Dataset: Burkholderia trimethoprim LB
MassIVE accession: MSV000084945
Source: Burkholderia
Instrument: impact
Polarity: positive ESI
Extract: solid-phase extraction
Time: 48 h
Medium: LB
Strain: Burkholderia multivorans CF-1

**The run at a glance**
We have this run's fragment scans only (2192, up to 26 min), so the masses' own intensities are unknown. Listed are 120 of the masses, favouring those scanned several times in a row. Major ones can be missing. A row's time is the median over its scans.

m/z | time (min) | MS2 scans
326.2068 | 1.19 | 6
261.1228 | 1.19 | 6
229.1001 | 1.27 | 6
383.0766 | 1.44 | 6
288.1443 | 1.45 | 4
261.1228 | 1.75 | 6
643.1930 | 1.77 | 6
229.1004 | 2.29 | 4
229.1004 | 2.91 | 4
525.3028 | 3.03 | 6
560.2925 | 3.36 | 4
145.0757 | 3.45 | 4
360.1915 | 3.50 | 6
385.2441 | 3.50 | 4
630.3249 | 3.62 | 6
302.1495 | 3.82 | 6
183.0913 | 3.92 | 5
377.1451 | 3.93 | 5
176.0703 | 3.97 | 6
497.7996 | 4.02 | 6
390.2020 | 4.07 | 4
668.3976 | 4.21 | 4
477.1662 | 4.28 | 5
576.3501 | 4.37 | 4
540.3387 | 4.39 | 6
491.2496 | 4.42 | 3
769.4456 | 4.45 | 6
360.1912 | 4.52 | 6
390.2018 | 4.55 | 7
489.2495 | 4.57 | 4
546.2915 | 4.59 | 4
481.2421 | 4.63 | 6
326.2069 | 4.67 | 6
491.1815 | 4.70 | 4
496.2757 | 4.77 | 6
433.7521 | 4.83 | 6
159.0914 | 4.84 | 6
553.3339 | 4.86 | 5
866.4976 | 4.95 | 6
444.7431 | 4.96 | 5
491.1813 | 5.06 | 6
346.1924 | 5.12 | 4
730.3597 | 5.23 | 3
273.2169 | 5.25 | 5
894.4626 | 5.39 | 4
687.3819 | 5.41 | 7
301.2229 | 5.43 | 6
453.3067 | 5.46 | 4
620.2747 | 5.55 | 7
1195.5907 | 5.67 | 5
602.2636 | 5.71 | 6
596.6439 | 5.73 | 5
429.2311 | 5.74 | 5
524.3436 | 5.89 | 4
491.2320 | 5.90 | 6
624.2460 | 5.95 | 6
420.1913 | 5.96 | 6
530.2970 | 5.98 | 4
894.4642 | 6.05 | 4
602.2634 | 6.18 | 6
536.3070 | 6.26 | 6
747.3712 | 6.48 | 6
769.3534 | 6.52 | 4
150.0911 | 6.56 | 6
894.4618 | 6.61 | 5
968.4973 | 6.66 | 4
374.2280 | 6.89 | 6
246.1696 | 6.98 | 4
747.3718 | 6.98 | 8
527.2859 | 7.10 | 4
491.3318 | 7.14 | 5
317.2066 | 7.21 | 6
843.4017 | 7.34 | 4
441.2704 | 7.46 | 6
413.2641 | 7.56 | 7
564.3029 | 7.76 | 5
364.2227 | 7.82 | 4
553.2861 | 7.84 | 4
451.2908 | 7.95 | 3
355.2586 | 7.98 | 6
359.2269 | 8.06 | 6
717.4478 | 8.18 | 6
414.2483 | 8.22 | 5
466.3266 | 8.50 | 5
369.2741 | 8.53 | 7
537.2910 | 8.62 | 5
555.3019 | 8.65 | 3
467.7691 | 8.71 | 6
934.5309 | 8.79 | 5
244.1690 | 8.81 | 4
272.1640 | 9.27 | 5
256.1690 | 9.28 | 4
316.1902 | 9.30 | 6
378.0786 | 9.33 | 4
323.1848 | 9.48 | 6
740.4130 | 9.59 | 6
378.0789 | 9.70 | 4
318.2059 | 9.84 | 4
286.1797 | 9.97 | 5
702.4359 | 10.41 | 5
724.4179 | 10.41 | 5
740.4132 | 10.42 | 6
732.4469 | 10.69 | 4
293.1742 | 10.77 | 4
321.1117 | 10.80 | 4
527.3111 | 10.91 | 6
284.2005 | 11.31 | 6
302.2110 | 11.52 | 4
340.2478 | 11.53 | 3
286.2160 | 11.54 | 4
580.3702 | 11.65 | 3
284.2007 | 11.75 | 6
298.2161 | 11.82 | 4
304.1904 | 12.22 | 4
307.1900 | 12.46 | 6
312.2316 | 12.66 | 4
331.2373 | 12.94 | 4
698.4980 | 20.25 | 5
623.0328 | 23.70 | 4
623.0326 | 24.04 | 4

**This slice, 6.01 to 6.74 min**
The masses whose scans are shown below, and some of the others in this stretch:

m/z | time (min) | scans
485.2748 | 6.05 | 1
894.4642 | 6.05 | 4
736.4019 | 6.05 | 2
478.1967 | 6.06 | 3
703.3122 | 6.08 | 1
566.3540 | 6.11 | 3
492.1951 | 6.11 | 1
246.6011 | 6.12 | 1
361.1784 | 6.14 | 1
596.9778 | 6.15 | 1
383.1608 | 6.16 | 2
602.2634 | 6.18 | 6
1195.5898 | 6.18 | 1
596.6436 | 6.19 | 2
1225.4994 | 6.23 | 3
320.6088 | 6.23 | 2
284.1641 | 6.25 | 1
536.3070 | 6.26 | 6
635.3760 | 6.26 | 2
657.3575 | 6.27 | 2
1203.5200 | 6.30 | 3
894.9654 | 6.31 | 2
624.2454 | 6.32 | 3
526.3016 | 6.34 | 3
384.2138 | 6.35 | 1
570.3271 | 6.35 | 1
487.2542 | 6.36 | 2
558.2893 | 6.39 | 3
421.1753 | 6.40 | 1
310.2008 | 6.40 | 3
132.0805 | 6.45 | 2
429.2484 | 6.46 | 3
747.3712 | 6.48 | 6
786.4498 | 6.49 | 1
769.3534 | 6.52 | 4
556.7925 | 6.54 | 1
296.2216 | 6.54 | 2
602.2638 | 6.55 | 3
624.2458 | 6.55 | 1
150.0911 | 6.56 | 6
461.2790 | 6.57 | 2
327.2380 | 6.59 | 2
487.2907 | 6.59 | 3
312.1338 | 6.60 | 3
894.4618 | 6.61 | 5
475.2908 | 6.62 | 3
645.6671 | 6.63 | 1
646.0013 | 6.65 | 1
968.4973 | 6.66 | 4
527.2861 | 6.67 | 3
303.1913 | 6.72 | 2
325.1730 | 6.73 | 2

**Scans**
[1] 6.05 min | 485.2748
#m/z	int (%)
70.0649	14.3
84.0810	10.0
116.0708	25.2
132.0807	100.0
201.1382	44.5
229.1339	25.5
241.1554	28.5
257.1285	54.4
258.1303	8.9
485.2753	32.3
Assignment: The ion is C26H37N4O5+. Confidence 0.92.
Assigned peaks: 70.0649 C4H8N+; 84.0810 C5H10N+; 116.0708 C5H10NO2+; 132.0807 C9H10N+; 201.1382 C13H17N2+; 229.1339 C14H17N2O+; 257.1285 C15H17N2O2+; 485.2753 C26H37N4O5+ (precursor)

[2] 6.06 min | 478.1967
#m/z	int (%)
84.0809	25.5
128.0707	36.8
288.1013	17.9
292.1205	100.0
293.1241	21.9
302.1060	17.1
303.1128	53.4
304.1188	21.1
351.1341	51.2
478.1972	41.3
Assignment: Fragments with one fitting formula: 128.0707 C6H10NO2+, 84.0809 C5H10N+. Commonly read as 84.0809 (lysine or pipecolate immonium), though other structures fit. Formula: undetermined. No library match.

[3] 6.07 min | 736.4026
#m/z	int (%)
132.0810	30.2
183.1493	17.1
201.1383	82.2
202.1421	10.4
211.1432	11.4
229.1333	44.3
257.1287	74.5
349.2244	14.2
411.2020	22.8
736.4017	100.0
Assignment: Ion formula probably C38H54N7O8+. Confidence 0.58.
Assigned peaks: 132.0810 C9H10N+; 183.1493 C10H19N2O+; 201.1383 C13H17N2+; 211.1432 C11H19N2O2+; 229.1333 C14H17N2O+; 257.1287 C15H17N2O2+; 349.2244 C20H31NO4+•; 736.4017 C38H54N7O8+ (precursor)

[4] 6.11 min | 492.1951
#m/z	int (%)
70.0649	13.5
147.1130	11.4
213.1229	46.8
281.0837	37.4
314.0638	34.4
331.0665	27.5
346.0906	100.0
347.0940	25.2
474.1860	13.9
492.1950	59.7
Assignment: Losses from the precursor: H2O to 474.1860. Fragments with one fitting formula: 147.1130 C6H15N2O2+, 70.0649 C4H8N+. Candidate ion formulas, none certain: C22H35N3NaO4S2+, score 0.08. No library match.

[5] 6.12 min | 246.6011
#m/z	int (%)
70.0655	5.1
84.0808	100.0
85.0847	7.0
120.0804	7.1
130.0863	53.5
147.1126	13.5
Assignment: Formula: undetermined. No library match.

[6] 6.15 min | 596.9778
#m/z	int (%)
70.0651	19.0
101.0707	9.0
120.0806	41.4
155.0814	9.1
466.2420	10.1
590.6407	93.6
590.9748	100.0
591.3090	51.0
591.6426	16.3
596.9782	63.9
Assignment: Fragments with one fitting formula: 155.0814 C7H11N2O2+, 120.0806 C8H10N+, 101.0707 C4H9N2O+, 70.0651 C4H8N+. Commonly read as 120.0806 (phenylalanine immonium), 70.0651 (proline immonium), though other structures fit. Formula: undetermined. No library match.

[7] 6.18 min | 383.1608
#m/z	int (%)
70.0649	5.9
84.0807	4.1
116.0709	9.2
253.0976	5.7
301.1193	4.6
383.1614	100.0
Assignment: Ion C16H28N2NaO5S+, likely [M+Na]+ of C16H28N2O5S; structure open. Confidence 0.89. Likely class: Fatty Acyls. Another ion of the same compound would help confirm this.
Assigned peaks: 70.0649 C4H8N+; 84.0807 C5H10N+; 116.0709 C5H10NO2+; 253.0976 C10H18N2NaO2S+; 301.1193 C11H22N2NaO4S+ (loss of C5H6O); 383.1614 C16H28N2NaO5S+ (precursor)

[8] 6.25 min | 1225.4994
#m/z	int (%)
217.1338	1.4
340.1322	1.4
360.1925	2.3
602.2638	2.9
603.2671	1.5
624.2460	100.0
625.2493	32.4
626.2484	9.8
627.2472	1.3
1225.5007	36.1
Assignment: The ion is C58H78N10NaO14S2+. Another ion of the same compound would help confirm this. Much of the strong signal is not assigned to this ion.

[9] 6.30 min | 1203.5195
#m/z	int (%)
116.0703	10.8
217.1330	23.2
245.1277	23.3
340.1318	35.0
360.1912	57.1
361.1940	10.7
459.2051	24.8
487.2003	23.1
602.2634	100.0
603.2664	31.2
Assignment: The ion is C58H79N10O14S2+. Confidence 0.95. Likely class: Polypeptides.
Assigned peaks: 116.0703 C5H10NO2+; 217.1330 C13H17N2O+; 245.1277 C14H17N2O2+

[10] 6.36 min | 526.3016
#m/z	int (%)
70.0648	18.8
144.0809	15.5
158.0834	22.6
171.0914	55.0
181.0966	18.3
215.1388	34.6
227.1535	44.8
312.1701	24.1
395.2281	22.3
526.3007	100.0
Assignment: Ion formula probably C28H40N5O5+. Confidence 0.66.
Assigned peaks: 70.0648 C4H8N+; 144.0809 C10H10N+; 158.0834 C10H10N2+•; 171.0914 C11H11N2+; 181.0966 C9H13N2O2+; 215.1388 C10H19N2O3+; 227.1535 C15H19N2+; 312.1701 C18H22N3O2+; 395.2281 C19H31N4O5+; 526.3007 C28H40N5O5+ (precursor)
Possible structures for C28H39N5O5 [M+H]+ (probability): CC(C)CC1NC(C(=O)NCC(=O)N2CCCC2C(=O)NC(C(=O)O)C(C)C)Cc2c[nH]c3cccc1c23 (in silico): 0.11; none of these: 0.89

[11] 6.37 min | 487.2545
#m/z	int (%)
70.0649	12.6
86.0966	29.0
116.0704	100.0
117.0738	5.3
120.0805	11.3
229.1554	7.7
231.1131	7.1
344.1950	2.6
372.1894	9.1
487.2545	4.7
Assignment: Ion formula probably C25H35N4O6+. Confidence 0.66.
Assigned peaks: 70.0649 C4H8N+; 86.0966 C5H12N+; 116.0704 C5H10NO2+; 120.0805 C8H10N+; 231.1131 C13H15N2O2+; 487.2545 C25H35N4O6+ (precursor)
Possible structures for C25H34N4O6 [M+H]+ (probability): CC(C)CC(NC(=O)C(Cc1ccccc1)NC(=O)C1CCC(=O)N1)C(=O)N1CCCC1C(=O)O (in silico): 0.14; none of these: 0.86

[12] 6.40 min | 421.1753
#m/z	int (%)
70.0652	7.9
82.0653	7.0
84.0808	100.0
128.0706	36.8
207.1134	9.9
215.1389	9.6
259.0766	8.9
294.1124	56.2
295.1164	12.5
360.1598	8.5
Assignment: Fragments with one fitting formula: 128.0706 C6H10NO2+, 84.0808 C5H10N+, 82.0653 C5H8N+, 70.0652 C4H8N+. Commonly read as 84.0808 (lysine or pipecolate immonium), though other structures fit. Formula: undetermined. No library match.

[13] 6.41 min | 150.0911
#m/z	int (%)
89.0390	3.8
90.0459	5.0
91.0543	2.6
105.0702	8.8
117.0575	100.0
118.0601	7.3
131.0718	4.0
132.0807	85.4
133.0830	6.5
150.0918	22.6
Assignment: Ion C9H12NO+, likely [M+H]+ of C9H11NO; structure open. Confidence 1.00.
Assigned peaks: 105.0702 C8H9+ (loss of CH3NO); 117.0575 C8H7N+•; 132.0807 C9H10N+ (loss of H2O); 150.0918 C9H12NO+ (precursor)
Possible structures for C9H11NO [M+H]+ (probability): Cathinone, CC(N)C(=O)c1ccccc1: 0.37; 2-amino-1-(4-methylphenyl)ethanone, Cc1ccc(C(=O)CN)cc1: 0.05; 2-(methylamino)-1-phenylethanone, CNCC(=O)c1ccccc1: 0.04; none of these: 0.54

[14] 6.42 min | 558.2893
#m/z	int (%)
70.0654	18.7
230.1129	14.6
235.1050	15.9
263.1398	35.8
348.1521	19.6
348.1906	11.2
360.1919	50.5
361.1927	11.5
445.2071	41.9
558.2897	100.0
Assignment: Ion C26H41N5NaO7+, likely [M+Na]+ of C26H41N5O7; structure open. Confidence 0.97.
Assigned peaks: 70.0654 C4H8N+; 230.1129 C9H16N3O4+; 235.1050 C10H16N2NaO3+; 263.1398 C17H20NaO+; 348.1906 C18H26N3O4+; 445.2071 C22H29N4O6+; 558.2897 C26H41N5NaO7+ (precursor)

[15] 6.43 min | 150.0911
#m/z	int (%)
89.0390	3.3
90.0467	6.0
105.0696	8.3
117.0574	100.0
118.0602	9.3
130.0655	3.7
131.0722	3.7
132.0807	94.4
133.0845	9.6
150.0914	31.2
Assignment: Ion C9H12NO+, likely [M+H]+ of C9H11NO; structure open. Confidence 1.00.
Assigned peaks: 105.0696 C8H9+ (loss of CH3NO); 117.0574 C8H7N+•; 132.0807 C9H10N+ (loss of H2O); 150.0914 C9H12NO+ (precursor)
Possible structures for C9H11NO [M+H]+ (probability): Cathinone, CC(N)C(=O)c1ccccc1: 0.37; 2-amino-1-(4-methylphenyl)ethanone, Cc1ccc(C(=O)CN)cc1: 0.05; 2-(methylamino)-1-phenylethanone, CNCC(=O)c1ccccc1: 0.04; none of these: 0.54

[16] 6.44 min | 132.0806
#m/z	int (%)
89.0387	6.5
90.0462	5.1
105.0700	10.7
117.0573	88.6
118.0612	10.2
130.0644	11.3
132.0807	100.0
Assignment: The ion is C9H10N+. Confidence 1.00. Likely class: Indoles and derivatives.
Assigned peaks: 89.0387 C7H5+ (loss of C2H5N); 105.0700 C8H9+ (loss of HCN); 117.0573 C8H7N+•; 132.0807 C9H10N+ (precursor)

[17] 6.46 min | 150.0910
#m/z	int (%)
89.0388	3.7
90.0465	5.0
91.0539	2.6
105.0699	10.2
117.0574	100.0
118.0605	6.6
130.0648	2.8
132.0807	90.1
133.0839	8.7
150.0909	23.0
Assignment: Ion C9H12NO+, likely [M+H]+ of C9H11NO; structure open. Confidence 1.00.
Assigned peaks: 105.0699 C8H9+ (loss of CH3NO); 117.0574 C8H7N+•; 132.0807 C9H10N+ (loss of H2O); 150.0909 C9H12NO+ (precursor)
Possible structures for C9H11NO [M+H]+ (probability): Cathinone, CC(N)C(=O)c1ccccc1: 0.37; 2-amino-1-(4-methylphenyl)ethanone, Cc1ccc(C(=O)CN)cc1: 0.05; 2-(methylamino)-1-phenylethanone, CNCC(=O)c1ccccc1: 0.04; none of these: 0.54

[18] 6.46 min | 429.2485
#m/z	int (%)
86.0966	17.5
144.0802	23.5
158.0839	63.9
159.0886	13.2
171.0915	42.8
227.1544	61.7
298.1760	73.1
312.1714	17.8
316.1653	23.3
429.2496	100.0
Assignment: Ion C23H33N4O4+, likely [M+H]+ of C23H32N4O4; structure open. Confidence 0.84.
Assigned peaks: 86.0966 C5H12N+; 144.0802 C10H10N+; 158.0839 C10H10N2+•; 171.0915 C11H11N2+; 227.1544 C15H19N2+; 298.1760 C14H24N3O4+; 312.1714 C20H24O3+•; 316.1653 C17H22N3O3+; 429.2496 C23H33N4O4+ (precursor)

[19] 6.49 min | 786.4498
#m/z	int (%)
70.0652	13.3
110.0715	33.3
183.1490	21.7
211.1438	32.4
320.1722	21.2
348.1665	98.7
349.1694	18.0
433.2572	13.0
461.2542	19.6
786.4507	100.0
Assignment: Ion C38H60N9O9+, likely [M+H]+ of C38H59N9O9; structure open. Confidence 0.85.
Assigned peaks: 70.0652 C4H8N+; 110.0715 C5H8N3+; 183.1490 C10H19N2O+; 211.1438 C11H19N2O2+; 320.1722 C15H22N5O3+; 433.2572 C25H37O6+; 786.4507 C38H60N9O9+ (precursor)

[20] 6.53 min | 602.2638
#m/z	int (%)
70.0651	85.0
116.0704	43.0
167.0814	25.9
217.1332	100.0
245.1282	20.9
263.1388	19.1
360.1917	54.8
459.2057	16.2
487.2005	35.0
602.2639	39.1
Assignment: Ion C29H40N5O7S+, likely [M+H]+ of C29H39N5O7S; structure open. Confidence 0.99. Likely class: Polypeptides.
Assigned peaks: 70.0651 C4H8N+; 116.0704 C5H10NO2+; 167.0814 C8H11N2O2+; 217.1332 C13H17N2O+; 245.1282 C14H17N2O2+; 263.1388 C14H19N2O3+; 459.2057 C23H31N4O4S+; 487.2005 C24H31N4O5S+; 602.2639 C29H40N5O7S+ (precursor)
Possible structures for C29H39N5O7S [M+H]+ (probability): CSCCC(NC(=O)C1CCC(=O)N1)C(=O)N1CCCC1C(=O)NC(Cc1ccccc1)C(=O)N1CCCC1C(=O)O (in silico): 0.17; none of these: 0.83

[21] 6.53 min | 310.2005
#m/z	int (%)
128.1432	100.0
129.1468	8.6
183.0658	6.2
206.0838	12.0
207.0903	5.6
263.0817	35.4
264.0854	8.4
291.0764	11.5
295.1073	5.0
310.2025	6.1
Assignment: Ion formula probably C17H28NO4+. Confidence 0.72.
Assigned peaks: 128.1432 C8H18N+; 183.0658 C9H11O4+; 310.2025 C17H28NO4+ (precursor)

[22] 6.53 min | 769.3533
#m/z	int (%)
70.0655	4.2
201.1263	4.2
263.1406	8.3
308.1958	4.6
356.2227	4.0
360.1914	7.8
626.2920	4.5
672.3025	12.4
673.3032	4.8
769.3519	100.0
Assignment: Ion C39H50N6NaO9+, likely [M+Na]+ of C39H50N6O9; structure open. Another ion of the same compound would help confirm this. Confidence 0.73.
Assigned peaks: 70.0655 C4H8N+; 201.1263 C14H17O+; 263.1406 C17H20NaO+; 308.1958 C16H26N3O3+; 356.2227 C22H30NO3+; 360.1914 C19H26N3O4+; 672.3025 C36H42N5O8+ (loss of C3H8NNaO); 769.3519 C39H50N6NaO9+ (precursor)

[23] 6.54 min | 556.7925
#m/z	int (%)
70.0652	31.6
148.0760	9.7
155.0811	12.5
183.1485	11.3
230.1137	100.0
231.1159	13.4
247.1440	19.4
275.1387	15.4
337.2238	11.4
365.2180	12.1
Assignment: Fragments with one fitting formula: 155.0811 C7H11N2O2+, 70.0652 C4H8N+. Commonly read as 70.0652 (proline immonium), though other structures fit. Formula: undetermined. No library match.

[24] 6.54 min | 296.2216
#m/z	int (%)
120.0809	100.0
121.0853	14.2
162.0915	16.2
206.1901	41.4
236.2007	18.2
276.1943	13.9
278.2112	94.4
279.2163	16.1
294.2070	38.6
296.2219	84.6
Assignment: Ion C17H30NO3+, likely [M+H]+ of C17H29NO3; structure open. Confidence 0.84.
Assigned peaks: 120.0809 C8H10N+; 162.0915 C10H12NO+; 206.1901 C14H24N+ (loss of C3H6O3); 236.2007 C15H26NO+ (loss of C2H4O2); 278.2112 C17H28NO2+ (loss of H2O); 296.2219 C17H30NO3+ (precursor)

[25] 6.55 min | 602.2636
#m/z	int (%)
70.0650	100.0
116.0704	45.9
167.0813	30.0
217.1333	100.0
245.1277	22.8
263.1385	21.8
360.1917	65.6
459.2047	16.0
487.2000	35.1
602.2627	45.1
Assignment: Ion C29H40N5O7S+, likely [M+H]+ of C29H39N5O7S; structure open. Confidence 0.98. Likely class: Polypeptides.
Assigned peaks: 70.0650 C4H8N+; 116.0704 C5H10NO2+; 167.0813 C8H11N2O2+; 217.1333 C13H17N2O+; 245.1277 C14H17N2O2+; 263.1385 C14H19N2O3+; 459.2047 C23H31N4O4S+; 487.2000 C24H31N4O5S+; 602.2627 C29H40N5O7S+ (precursor)
Possible structures for C29H39N5O7S [M+H]+ (probability): CSCCC(NC(=O)C1CCC(=O)N1)C(=O)N1CCCC1C(=O)NC(Cc1ccccc1)C(=O)N1CCCC1C(=O)O (in silico): 0.17; none of these: 0.83

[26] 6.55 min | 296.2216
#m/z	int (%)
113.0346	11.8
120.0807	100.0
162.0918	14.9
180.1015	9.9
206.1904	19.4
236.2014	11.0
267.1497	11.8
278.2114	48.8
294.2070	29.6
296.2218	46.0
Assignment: Ion C17H30NO3+, likely [M+H]+ of C17H29NO3; structure open. Confidence 0.84.
Assigned peaks: 120.0807 C8H10N+; 162.0918 C10H12NO+; 180.1015 C10H14NO2+; 206.1904 C14H24N+ (loss of C3H6O3); 236.2014 C15H26NO+ (loss of C2H4O2); 278.2114 C17H28NO2+ (loss of H2O); 296.2218 C17H30NO3+ (precursor)

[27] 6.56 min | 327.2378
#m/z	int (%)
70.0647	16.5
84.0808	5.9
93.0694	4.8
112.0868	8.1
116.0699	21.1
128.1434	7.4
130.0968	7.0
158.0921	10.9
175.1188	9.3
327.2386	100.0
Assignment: Ion C16H31N4O3+, likely [M+H]+ of C16H30N4O3; structure open. Confidence 0.96.
Assigned peaks: 70.0647 C4H8N+; 84.0808 C5H10N+; 93.0694 C7H9+; 112.0868 C5H10N3+; 116.0699 C5H10NO2+; 128.1434 C8H18N+; 130.0968 C5H12N3O+; 158.0921 C6H12N3O2+; 175.1188 C6H15N4O2+; 327.2386 C16H31N4O3+ (precursor)

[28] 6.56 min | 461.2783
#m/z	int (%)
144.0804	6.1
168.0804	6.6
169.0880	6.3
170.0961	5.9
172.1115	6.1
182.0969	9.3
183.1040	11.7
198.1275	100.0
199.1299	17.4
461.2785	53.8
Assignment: Fragments with one fitting formula: 172.1115 C12H14N+, 170.0961 C12H12N+, 144.0804 C10H10N+. Formula: undetermined. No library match.

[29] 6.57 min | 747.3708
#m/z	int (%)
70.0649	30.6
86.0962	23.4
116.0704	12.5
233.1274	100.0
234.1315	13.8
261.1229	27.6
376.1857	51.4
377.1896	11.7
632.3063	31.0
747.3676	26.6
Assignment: Comes out with scan 22, and the two masses fit one molecule, C39H50N6O9, as [M+Na]+ there and [M+H]+ here. That would make the ion C39H51N6O9+.
Assigned peaks: 70.0649 C4H8N+; 86.0962 C5H12N+; 116.0704 C5H10NO2+; 233.1274 C13H17N2O2+; 261.1229 C14H17N2O3+; 376.1857 C19H26N3O5+; 632.3063 C34H42N5O7+; 747.3676 C39H51N6O9+ (precursor)
Possible structures for C39H50N6O9 [M+H]+ (probability): CC(C)CC(NC(=O)C(Cc1ccccc1)NC(=O)C1CCC(=O)N1)C(=O)N1CCCC1C(=O)NC(Cc1ccc(O)cc1)C(=O)N1CCCC1C(=O)O (in silico): 0.16; none of these: 0.84

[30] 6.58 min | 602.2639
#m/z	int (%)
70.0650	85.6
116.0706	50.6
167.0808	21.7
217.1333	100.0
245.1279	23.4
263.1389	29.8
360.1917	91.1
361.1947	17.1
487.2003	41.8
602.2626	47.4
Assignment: Ion C29H40N5O7S+, likely [M+H]+ of C29H39N5O7S; structure open. Confidence 0.98.
Assigned peaks: 70.0650 C4H8N+; 116.0706 C5H10NO2+; 167.0808 C8H11N2O2+; 217.1333 C13H17N2O+; 245.1279 C14H17N2O2+; 263.1389 C14H19N2O3+; 487.2003 C24H31N4O5S+; 602.2626 C29H40N5O7S+ (precursor)
Possible structures for C29H39N5O7S [M+H]+ (probability): CSCCC(NC(=O)C1CCC(=O)N1)C(=O)N1CCCC1C(=O)NC(Cc1ccccc1)C(=O)N1CCCC1C(=O)O (in silico): 0.17; none of these: 0.83

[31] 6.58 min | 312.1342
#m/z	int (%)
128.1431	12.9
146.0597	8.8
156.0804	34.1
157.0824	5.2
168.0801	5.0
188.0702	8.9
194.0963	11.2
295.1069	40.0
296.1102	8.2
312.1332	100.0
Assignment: The ion is C17H18N3O3+. Confidence 0.99.
Assigned peaks: 146.0597 C9H8NO+; 156.0804 C11H10N+; 168.0801 C12H10N+; 188.0702 C11H10NO2+; 194.0963 C14H12N+; 295.1069 C17H15N2O3+ (loss of NH3); 312.1332 C17H18N3O3+ (precursor)

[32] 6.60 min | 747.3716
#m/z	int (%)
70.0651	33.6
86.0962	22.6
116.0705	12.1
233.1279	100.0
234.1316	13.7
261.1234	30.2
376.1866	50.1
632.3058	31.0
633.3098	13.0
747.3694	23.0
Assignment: Comes out with scan 22, and the two masses fit one molecule, C39H50N6O9, as [M+Na]+ there and [M+H]+ here. So this ion is probably C39H51N6O9+.
Assigned peaks: 70.0651 C4H8N+; 86.0962 C5H12N+; 116.0705 C5H10NO2+; 233.1279 C13H17N2O2+; 261.1234 C14H17N2O3+; 376.1866 C19H26N3O5+; 632.3058 C34H42N5O7+; 747.3694 C39H51N6O9+ (precursor)
Possible structures for C39H50N6O9 [M+H]+ (probability): CC(C)CC(NC(=O)C(Cc1ccccc1)NC(=O)C1CCC(=O)N1)C(=O)N1CCCC1C(=O)NC(Cc1ccc(O)cc1)C(=O)N1CCCC1C(=O)O (in silico): 0.16; none of these: 0.84

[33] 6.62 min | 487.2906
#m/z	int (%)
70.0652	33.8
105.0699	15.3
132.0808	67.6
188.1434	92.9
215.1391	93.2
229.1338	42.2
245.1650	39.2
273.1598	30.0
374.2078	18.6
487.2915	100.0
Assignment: Ion C26H39N4O5+, likely [M+H]+ of C26H38N4O5; structure open. Confidence 0.76.
Assigned peaks: 70.0652 C4H8N+; 105.0699 C8H9+; 132.0808 C9H10N+; 188.1434 C13H18N+; 215.1391 C10H19N2O3+; 229.1338 C14H17N2O+; 245.1650 C15H21N2O+; 273.1598 C16H21N2O2+; 374.2078 C20H28N3O4+; 487.2915 C26H39N4O5+ (precursor)

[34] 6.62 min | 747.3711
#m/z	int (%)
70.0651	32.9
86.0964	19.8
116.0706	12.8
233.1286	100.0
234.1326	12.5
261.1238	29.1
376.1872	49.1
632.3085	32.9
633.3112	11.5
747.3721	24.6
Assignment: Appears at about the same time as scan 22, and together they fit one molecule, C39H50N6O9, as [M+Na]+ there and [M+H]+ here. That would make the ion C39H51N6O9+.
Assigned peaks: 70.0651 C4H8N+; 86.0964 C5H12N+; 116.0706 C5H10NO2+; 233.1286 C13H17N2O2+; 261.1238 C14H17N2O3+; 376.1872 C19H26N3O5+; 747.3721 C39H51N6O9+ (precursor)
Possible structures for C39H50N6O9 [M+H]+ (probability): CC(C)CC(NC(=O)C(Cc1ccccc1)NC(=O)C1CCC(=O)N1)C(=O)N1CCCC1C(=O)NC(Cc1ccc(O)cc1)C(=O)N1CCCC1C(=O)O (in silico): 0.16; none of these: 0.84

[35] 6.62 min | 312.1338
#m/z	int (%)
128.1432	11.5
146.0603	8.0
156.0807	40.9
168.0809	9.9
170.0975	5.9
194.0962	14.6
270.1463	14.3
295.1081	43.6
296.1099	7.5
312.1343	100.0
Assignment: The ion is C17H18N3O3+. Confidence 0.99.
Assigned peaks: 146.0603 C9H8NO+; 156.0807 C11H10N+; 168.0809 C12H10N+; 194.0962 C14H12N+; 295.1081 C17H15N2O3+ (loss of NH3); 312.1343 C17H18N3O3+ (precursor)

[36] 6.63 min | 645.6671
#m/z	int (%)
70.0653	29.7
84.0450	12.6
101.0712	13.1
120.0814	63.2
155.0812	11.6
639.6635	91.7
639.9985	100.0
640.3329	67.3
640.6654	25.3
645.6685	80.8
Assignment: Fragments with one fitting formula: 155.0812 C7H11N2O2+, 101.0712 C4H9N2O+, 70.0653 C4H8N+. Commonly read as 70.0653 (proline immonium), though other structures fit. Formula: undetermined. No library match.

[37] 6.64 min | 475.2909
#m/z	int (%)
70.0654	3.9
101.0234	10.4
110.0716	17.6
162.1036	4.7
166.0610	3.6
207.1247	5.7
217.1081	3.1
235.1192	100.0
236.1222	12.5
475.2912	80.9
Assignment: Fragments with one fitting formula: 110.0716 C5H8N3+, 101.0234 C4H5O3+. Commonly read as 110.0716 (histidine immonium), though other structures fit. Candidate ion formulas, none certain: C25H39N4O5+, score 0.09. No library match.

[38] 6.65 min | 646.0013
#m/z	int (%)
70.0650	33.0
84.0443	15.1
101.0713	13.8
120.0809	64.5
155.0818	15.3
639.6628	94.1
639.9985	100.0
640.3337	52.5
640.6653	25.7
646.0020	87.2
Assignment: Fragments with one fitting formula: 155.0818 C7H11N2O2+, 120.0809 C8H10N+, 101.0713 C4H9N2O+, 84.0443 C4H6NO+, 70.0650 C4H8N+. Commonly read as 120.0809 (phenylalanine immonium), 84.0443 (glutamate or glutamine fragment), 70.0650 (proline immonium), though other structures fit. Formula: undetermined. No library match.

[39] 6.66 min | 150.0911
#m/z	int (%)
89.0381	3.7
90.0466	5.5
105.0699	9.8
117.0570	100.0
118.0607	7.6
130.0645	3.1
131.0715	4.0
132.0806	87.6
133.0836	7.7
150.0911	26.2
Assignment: The ion is C9H12NO+. May be an in-source fragment. Confidence 1.00.
Assigned peaks: 105.0699 C8H9+ (loss of CH3NO); 117.0570 C8H7N+•; 132.0806 C9H10N+ (loss of H2O); 150.0911 C9H12NO+ (precursor)

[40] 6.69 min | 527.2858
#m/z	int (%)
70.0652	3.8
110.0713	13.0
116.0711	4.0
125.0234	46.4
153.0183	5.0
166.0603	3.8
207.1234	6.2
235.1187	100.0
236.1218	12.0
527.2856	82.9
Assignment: Fragments with one fitting formula: 125.0234 C6H5O3+, 110.0713 C5H8N3+. Formula: undetermined. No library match.

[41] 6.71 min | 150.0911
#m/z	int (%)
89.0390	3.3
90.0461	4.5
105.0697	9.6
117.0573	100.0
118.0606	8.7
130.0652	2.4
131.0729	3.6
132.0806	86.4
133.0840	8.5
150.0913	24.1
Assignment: The ion is C9H12NO+. May be an in-source fragment. Confidence 1.00.
Assigned peaks: 105.0697 C8H9+ (loss of CH3NO); 117.0573 C8H7N+•; 132.0806 C9H10N+ (loss of H2O); 150.0913 C9H12NO+ (precursor)

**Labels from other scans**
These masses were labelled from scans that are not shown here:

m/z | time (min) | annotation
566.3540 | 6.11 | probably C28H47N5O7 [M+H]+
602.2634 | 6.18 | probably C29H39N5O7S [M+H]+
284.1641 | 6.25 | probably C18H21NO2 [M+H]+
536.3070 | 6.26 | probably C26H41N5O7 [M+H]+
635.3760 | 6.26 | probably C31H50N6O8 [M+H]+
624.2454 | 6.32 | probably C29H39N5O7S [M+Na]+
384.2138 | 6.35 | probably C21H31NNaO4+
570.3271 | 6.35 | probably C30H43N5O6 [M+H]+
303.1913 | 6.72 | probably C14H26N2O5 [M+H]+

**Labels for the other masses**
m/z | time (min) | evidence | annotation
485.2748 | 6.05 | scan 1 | C26H37N4O5+
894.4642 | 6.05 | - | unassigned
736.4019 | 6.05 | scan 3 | tentatively C38H54N7O8+
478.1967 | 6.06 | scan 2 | unassigned
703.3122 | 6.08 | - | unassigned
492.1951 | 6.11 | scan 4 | unassigned
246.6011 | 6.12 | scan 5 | unassigned
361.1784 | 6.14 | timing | probably [M+H]+ of the molecule that gives 383.1608 (C16H28N2O5S)
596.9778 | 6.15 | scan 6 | unassigned
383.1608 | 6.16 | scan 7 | probably C16H28N2O5S [M+Na]+
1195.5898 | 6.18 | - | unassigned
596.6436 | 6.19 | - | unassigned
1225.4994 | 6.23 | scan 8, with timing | probably [2M+Na]+ of the molecule that gives 602.2634 (C29H39N5O7S)
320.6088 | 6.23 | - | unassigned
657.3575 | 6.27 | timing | probably [M+Na]+ of the molecule that gives 635.3760 (C31H50N6O8)
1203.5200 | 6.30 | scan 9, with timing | probably [2M+H]+ of the molecule that gives 624.2454 (C29H39N5O7S)
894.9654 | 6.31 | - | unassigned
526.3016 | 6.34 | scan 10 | tentatively C28H40N5O5+
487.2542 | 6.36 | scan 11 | tentatively C25H35N4O6+
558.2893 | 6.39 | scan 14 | probably C26H41N5O7 [M+Na]+
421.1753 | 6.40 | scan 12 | unassigned
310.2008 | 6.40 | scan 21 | tentatively C17H28NO4+
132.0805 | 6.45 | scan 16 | C9H10N+
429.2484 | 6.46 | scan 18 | probably C23H32N4O4 [M+H]+
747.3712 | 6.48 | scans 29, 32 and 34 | probably C39H50N6O9 [M+H]+
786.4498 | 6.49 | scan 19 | probably C38H59N9O9 [M+H]+
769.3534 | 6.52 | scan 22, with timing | probably [M+Na]+ of the molecule that gives 747.3712 (C39H50N6O9)
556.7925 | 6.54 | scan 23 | unassigned
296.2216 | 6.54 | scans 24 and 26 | probably C17H29NO3 [M+H]+
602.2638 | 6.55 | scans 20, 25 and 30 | probably C29H39N5O7S [M+H]+
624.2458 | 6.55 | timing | probably [M+Na]+ of the molecule that gives 602.2638 (C29H39N5O7S)
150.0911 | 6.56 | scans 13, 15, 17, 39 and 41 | probably C9H11NO [M+H]+
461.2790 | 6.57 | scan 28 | unassigned
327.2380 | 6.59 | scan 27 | probably C16H30N4O3 [M+H]+
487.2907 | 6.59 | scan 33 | probably C26H38N4O5 [M+H]+
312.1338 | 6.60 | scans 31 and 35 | C17H18N3O3+
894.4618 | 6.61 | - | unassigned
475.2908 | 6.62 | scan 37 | unassigned
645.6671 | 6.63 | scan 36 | unassigned
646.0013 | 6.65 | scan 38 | unassigned
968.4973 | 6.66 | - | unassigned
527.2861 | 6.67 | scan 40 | unassigned
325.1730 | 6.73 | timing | probably [M+Na]+ of the molecule that gives 303.1913 (C14H26N2O5)

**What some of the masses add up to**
- At 6.16 min, 2 masses probably come from one molecule, C16H28N2O5S: 383.1608 [M+Na]+ and 361.1784 [M+H]+.
- At 6.18 min, 2 masses probably come from one molecule, C29H39N5O7S: 602.2634 [M+H]+ and 1225.4994 [2M+Na]+.
- At 6.26 min, 2 masses probably come from one molecule, C31H50N6O8: 635.3760 [M+H]+ and 657.3575 [M+Na]+.
- At 6.32 min, 2 masses probably come from one molecule, C29H39N5O7S: 624.2454 [M+Na]+ and 1203.5200 [2M+H]+.
- At 6.48 min, 2 masses probably come from one molecule, C39H50N6O9: 747.3712 [M+H]+ and 769.3534 [M+Na]+.
- At 6.55 min, 2 masses probably come from one molecule, C29H39N5O7S: 602.2638 [M+H]+ and 624.2458 [M+Na]+.
- At 6.72 min, 2 masses probably come from one molecule, C14H26N2O5: 303.1913 [M+H]+ and 325.1730 [M+Na]+.